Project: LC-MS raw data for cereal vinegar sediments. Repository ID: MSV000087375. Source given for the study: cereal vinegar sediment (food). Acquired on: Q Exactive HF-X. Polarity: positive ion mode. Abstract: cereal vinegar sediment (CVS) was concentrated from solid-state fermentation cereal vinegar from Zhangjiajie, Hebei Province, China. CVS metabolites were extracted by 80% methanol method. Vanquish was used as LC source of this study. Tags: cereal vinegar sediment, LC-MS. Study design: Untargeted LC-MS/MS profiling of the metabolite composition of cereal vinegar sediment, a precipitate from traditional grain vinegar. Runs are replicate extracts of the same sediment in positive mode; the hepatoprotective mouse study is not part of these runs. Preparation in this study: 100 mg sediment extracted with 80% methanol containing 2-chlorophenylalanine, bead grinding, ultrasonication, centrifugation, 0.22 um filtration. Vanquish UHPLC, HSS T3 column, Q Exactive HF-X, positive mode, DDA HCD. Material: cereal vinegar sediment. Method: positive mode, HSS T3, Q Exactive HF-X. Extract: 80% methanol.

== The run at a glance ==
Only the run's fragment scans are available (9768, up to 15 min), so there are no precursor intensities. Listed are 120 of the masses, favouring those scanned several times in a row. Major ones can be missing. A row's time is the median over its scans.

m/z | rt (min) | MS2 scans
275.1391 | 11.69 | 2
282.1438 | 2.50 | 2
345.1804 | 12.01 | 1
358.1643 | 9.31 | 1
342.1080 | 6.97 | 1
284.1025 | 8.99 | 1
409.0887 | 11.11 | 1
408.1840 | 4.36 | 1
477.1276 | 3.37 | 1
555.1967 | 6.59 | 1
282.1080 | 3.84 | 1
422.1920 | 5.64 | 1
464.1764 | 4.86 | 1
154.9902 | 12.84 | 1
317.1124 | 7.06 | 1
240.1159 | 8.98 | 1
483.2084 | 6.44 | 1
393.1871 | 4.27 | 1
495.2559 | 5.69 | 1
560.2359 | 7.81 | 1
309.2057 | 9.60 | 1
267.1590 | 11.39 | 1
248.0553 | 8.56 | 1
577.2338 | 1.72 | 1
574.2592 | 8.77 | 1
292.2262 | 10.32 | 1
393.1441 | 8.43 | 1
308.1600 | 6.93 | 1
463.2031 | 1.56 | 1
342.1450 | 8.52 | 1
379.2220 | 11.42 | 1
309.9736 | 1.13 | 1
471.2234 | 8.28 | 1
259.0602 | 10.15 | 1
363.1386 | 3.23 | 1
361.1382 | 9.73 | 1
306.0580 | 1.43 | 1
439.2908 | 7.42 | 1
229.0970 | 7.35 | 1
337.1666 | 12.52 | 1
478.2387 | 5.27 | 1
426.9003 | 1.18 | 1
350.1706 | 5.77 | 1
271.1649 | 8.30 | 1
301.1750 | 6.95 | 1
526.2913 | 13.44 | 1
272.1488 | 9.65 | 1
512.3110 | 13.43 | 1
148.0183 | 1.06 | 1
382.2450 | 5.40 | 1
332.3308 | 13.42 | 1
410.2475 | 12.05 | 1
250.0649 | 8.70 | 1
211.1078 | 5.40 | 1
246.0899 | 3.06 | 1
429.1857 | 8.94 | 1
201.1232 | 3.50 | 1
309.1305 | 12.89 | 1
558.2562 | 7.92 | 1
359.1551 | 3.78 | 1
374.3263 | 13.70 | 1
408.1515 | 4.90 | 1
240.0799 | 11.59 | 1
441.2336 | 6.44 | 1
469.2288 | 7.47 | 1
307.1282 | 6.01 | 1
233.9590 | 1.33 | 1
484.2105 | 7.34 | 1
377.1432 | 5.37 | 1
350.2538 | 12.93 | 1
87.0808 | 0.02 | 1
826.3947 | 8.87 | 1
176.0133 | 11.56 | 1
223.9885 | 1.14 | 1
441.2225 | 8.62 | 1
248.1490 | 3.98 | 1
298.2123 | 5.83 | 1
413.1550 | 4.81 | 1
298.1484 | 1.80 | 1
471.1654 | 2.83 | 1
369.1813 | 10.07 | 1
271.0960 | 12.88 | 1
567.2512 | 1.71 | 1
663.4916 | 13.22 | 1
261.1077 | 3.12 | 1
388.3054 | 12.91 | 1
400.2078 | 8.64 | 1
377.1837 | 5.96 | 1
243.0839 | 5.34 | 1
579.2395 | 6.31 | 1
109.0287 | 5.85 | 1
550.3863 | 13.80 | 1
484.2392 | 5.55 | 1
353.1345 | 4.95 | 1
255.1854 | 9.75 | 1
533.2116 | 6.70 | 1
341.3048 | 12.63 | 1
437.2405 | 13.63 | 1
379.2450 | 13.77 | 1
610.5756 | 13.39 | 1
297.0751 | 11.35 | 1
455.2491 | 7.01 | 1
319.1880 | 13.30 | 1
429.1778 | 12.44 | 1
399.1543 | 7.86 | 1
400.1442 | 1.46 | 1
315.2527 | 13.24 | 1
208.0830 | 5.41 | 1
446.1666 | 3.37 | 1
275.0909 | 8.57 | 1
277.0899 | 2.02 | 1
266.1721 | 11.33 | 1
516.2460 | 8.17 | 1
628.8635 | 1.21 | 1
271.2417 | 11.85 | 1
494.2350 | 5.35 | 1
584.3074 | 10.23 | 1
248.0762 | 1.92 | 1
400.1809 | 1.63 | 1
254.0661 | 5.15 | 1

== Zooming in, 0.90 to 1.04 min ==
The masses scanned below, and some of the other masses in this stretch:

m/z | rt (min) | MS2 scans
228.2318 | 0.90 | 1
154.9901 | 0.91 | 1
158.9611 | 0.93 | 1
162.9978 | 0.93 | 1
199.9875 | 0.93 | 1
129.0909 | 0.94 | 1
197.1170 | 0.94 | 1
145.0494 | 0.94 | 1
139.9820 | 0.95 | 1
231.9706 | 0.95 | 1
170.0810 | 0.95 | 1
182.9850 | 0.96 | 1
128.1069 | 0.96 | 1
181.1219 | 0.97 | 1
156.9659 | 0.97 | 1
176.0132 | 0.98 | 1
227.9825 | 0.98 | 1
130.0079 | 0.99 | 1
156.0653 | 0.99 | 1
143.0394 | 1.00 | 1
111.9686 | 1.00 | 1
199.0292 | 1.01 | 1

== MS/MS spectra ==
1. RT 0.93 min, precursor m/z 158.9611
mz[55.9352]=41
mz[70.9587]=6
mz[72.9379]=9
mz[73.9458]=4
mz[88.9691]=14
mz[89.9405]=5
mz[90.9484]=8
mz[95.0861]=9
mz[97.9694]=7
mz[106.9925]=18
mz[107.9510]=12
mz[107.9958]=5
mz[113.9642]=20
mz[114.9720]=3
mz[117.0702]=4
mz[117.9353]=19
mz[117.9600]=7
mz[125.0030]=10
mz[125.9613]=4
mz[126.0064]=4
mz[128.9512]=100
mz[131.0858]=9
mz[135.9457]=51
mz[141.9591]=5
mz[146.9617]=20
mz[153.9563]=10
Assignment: Reads as inorganic or metal-containing ion.

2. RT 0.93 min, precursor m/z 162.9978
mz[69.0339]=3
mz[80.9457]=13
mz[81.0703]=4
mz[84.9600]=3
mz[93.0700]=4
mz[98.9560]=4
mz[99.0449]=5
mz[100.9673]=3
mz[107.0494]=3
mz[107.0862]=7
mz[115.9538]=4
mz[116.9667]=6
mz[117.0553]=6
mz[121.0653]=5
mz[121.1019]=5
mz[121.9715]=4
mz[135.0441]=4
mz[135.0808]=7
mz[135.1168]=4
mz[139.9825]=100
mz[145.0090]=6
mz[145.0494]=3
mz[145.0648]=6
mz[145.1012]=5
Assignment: No formula scored well. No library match.

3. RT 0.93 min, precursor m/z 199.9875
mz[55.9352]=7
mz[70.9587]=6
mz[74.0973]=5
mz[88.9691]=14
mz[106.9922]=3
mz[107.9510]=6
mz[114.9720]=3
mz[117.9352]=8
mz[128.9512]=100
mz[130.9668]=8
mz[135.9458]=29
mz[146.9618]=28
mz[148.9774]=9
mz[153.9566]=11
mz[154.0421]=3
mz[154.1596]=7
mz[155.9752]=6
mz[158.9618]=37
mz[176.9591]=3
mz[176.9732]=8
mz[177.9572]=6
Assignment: Reads as inorganic or metal-containing ion.

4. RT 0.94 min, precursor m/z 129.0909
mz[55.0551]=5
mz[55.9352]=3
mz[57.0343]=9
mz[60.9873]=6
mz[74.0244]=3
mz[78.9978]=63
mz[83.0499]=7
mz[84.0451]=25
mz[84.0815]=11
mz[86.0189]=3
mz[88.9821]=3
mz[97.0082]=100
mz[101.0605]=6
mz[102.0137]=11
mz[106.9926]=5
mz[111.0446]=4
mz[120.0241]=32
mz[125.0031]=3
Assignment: Small ions: 101.0605 C5H9O2+, 84.0815 C5H10N+, 84.0451 C4H6NO+, 83.0499 C5H7O+. Often a marker: 84.0451 (glutamate or glutamine fragment); isomers are possible. No formula scored well. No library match.

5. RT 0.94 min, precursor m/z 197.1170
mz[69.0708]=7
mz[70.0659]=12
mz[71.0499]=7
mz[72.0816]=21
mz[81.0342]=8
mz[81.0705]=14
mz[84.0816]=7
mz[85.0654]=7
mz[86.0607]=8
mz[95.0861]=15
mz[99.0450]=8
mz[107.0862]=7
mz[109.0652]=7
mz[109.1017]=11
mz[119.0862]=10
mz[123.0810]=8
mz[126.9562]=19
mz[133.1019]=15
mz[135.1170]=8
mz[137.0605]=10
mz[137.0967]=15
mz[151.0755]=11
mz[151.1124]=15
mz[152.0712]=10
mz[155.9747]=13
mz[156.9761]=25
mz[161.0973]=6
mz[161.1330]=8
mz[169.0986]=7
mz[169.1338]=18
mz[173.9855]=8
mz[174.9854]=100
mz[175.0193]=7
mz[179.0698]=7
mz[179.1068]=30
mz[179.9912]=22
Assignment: Losses from the precursor: H2O to 179.1068, CH2O2 to 151.1124, C2H4O2 to 137.0967, CH2O2 + H2O to 133.1019. Small ions: 152.0712 C8H10NO2+, 151.1124 C10H15O+, 137.0967 C9H13O+, 137.0605 C8H9O2+, 135.1170 C10H15+, 133.1019 C10H13+, 123.0810 C8H11O+, 119.0862 C9H11+, 109.1017 C8H13+, 109.0652 C7H9O+, 107.0862 C8H11+, 99.0450 C5H7O2+, 95.0861 C7H11+, 85.0654 C5H9O+, 81.0705 C6H9+, 81.0342 C5H5O+, 71.0499 C4H7O+. No formula scored well. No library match.

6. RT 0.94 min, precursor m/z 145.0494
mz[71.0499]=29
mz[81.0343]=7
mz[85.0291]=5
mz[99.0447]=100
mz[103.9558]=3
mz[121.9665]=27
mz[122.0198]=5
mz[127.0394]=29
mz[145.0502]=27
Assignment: Ion formula C6H9O4+; adduct and structure open.
Assigned peaks:
- 71.0499 C4H7O+ (loss of C2H2O3)
- 81.0343 C5H5O+ (loss of CH2O2 + H2O)
- 85.0291 C4H5O2+ (loss of C2H4O2)
- 99.0447 C5H7O2+ (loss of CH2O2)
- 127.0394 C6H7O3+ (loss of H2O)
- 145.0502 C6H9O4+ precursor

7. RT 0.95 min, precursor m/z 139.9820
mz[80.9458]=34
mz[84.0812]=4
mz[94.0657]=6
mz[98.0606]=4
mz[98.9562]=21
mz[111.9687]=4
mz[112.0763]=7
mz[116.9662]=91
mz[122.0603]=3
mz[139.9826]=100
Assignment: Reads as inorganic or metal-containing ion.

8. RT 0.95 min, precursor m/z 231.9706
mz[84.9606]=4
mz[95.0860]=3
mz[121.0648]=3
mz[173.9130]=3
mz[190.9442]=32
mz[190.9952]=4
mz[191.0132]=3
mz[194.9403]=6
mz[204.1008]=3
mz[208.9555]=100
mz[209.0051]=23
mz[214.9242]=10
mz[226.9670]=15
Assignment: Reads as inorganic or metal-containing ion.

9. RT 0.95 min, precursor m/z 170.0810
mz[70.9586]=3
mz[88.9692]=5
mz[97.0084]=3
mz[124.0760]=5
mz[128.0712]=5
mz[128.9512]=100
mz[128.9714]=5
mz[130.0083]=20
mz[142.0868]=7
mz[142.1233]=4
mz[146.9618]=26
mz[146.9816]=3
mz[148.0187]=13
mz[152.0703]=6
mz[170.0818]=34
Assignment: Best ion formula, uncertain: C8H12NO3+. Some main peaks are unassigned, so the spectrum may be mixed.

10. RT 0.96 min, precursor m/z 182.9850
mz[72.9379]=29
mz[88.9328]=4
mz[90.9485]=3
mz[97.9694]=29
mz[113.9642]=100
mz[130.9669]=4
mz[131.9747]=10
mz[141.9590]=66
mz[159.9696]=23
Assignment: Reads as inorganic or metal-containing ion.

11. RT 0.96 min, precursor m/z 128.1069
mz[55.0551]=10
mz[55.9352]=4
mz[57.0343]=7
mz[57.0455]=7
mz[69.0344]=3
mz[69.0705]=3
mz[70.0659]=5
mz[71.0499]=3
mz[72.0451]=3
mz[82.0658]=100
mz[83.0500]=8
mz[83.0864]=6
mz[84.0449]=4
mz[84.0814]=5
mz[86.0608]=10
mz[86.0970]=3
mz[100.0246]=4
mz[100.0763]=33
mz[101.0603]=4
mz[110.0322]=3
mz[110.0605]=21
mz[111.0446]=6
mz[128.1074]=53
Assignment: Ion C7H14NO+, likely [M+H]+ of C7H13NO; structure open.
Assigned peaks:
- 55.0551 C4H7+ (loss of C3H7NO)
- 57.0343 C3H5O+ (loss of C4H9N)
- 70.0659 C4H8N+ (loss of C3H6O)
- 82.0658 C5H8N+ (loss of C2H6O)
- 83.0500 C5H7O+ (loss of C2H7N)
- 83.0864 C6H11+ (loss of CH3NO)
- 84.0814 C5H10N+ (loss of C2H4O)
- 86.0608 C4H8NO+ (loss of C3H6)
- 100.0763 C5H10NO+ (loss of C2H4)
- 128.1074 C7H14NO+ precursor

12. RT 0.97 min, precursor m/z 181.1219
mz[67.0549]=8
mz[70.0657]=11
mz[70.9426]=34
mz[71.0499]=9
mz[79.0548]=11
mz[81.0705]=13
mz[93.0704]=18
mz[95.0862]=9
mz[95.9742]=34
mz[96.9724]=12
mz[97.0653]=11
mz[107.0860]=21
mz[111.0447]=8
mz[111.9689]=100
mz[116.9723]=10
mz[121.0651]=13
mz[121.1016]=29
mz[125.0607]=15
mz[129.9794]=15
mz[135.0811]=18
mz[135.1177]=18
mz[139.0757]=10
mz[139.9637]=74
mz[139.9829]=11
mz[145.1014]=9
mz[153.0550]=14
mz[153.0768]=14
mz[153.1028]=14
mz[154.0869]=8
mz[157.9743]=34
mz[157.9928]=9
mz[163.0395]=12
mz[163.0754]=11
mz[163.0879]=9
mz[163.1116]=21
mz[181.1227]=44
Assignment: Losses from the precursor: H2O to 163.1116, CH2O2 to 135.1177, C2H6O to 135.0811, C2H4O2 to 121.1016. Small ions: 153.1028 C8H13N2O+, 135.1177 C10H15+, 135.0811 C9H11O+, 125.0607 C7H9O2+, 121.1016 C9H13+, 121.0651 C8H9O+, 111.0447 C6H7O2+, 107.0860 C8H11+, 97.0653 C6H9O+, 95.0862 C7H11+, 93.0704 C7H9+, 81.0705 C6H9+, 79.0548 C6H7+, 71.0499 C4H7O+, 67.0549 C5H7+. No formula scored well. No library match.

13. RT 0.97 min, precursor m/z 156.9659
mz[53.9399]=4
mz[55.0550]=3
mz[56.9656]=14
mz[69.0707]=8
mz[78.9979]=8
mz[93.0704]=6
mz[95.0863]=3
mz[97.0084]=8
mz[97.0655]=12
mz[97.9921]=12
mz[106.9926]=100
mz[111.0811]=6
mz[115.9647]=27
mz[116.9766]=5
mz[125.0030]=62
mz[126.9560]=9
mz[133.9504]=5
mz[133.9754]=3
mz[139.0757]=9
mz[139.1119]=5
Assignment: No formula scored well. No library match.

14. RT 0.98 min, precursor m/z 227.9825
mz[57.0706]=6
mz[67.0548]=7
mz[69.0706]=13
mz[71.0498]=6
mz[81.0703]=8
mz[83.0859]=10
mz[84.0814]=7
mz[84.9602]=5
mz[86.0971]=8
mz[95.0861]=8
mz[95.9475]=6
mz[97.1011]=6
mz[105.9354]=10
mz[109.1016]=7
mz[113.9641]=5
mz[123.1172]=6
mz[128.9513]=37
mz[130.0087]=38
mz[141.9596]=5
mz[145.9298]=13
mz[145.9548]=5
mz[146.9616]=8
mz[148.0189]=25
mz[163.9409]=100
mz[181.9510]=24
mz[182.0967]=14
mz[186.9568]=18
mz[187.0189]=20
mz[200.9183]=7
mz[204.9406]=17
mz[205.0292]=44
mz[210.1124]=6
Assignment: No formula scored well. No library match.

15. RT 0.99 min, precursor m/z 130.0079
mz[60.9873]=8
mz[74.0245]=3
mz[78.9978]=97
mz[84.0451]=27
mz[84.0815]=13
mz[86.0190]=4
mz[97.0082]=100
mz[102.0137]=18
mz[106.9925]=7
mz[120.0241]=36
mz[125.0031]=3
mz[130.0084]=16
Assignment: Likely aluminium adduct ion: AlC3H5NO3+.

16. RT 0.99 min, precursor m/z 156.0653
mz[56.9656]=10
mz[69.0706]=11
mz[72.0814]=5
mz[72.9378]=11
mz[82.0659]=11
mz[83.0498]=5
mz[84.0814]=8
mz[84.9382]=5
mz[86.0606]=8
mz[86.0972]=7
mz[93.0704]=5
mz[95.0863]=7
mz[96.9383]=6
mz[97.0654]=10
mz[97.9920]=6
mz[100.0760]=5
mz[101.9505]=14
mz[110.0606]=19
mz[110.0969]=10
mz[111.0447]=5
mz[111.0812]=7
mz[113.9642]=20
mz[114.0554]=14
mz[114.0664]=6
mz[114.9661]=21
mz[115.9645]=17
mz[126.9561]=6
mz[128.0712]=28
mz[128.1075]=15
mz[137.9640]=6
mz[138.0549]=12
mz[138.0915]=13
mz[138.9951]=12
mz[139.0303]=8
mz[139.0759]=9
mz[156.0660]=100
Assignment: Ion formula C7H10NO3+; adduct and structure open.

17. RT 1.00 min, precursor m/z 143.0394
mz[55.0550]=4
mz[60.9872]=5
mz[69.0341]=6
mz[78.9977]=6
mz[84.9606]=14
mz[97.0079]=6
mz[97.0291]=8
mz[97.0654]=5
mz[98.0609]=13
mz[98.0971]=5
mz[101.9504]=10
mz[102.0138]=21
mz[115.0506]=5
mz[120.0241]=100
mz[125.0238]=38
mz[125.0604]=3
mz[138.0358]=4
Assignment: Small ions: 98.0609 C5H8NO+, 97.0654 C6H9O+, 69.0341 C4H5O+. No formula scored well. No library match.

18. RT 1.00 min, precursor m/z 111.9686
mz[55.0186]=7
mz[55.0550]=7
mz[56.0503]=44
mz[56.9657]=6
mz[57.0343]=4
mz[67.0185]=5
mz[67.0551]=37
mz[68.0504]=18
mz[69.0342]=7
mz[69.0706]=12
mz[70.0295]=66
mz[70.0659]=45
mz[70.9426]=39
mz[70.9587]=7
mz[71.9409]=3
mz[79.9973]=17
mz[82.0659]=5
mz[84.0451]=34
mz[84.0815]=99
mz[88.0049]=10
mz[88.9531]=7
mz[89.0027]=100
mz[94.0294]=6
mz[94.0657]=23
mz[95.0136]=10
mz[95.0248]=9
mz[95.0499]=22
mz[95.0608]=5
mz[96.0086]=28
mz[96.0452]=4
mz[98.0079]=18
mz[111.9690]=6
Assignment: No formula scored well. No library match.

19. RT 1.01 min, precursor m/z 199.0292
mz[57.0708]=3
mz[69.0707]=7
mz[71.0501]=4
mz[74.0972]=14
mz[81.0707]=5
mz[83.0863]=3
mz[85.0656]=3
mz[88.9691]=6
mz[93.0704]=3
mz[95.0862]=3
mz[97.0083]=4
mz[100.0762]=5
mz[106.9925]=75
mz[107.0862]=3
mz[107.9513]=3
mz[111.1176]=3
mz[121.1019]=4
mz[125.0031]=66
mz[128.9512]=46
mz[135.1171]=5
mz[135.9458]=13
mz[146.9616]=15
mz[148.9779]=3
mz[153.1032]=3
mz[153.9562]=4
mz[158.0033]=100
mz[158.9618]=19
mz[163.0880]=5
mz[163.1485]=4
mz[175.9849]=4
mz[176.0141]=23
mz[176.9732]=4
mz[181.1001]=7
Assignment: No formula scored well. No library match.

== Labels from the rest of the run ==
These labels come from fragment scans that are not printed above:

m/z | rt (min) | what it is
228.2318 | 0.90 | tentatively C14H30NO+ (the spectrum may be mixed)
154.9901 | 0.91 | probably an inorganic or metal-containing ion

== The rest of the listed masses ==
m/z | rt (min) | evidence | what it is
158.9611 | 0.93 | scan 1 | probably an inorganic or metal-containing ion
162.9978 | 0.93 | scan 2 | unassigned
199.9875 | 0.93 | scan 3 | probably an inorganic or metal-containing ion
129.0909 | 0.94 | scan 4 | unassigned
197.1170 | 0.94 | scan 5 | unassigned
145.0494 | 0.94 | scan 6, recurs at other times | C6H9O4+ (perhaps background, or a peak's tail)
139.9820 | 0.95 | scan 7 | probably an inorganic or metal-containing ion
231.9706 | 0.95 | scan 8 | probably an inorganic or metal-containing ion
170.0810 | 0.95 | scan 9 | tentatively C8H12NO3+ (the spectrum may be mixed)
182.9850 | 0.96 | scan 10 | probably an inorganic or metal-containing ion
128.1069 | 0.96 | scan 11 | probably C7H13NO [M+H]+
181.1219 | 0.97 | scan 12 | unassigned
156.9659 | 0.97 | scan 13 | unassigned
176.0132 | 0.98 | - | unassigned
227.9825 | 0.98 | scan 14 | unassigned
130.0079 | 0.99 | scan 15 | probably an aluminium adduct ion
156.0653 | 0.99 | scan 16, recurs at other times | probably C7H10NO3+ (perhaps background, or a peak's tail)
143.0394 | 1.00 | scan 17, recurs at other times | unassigned (perhaps background, or a peak's tail)
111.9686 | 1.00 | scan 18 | unassigned
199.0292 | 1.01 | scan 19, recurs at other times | unassigned (perhaps background, or a peak's tail)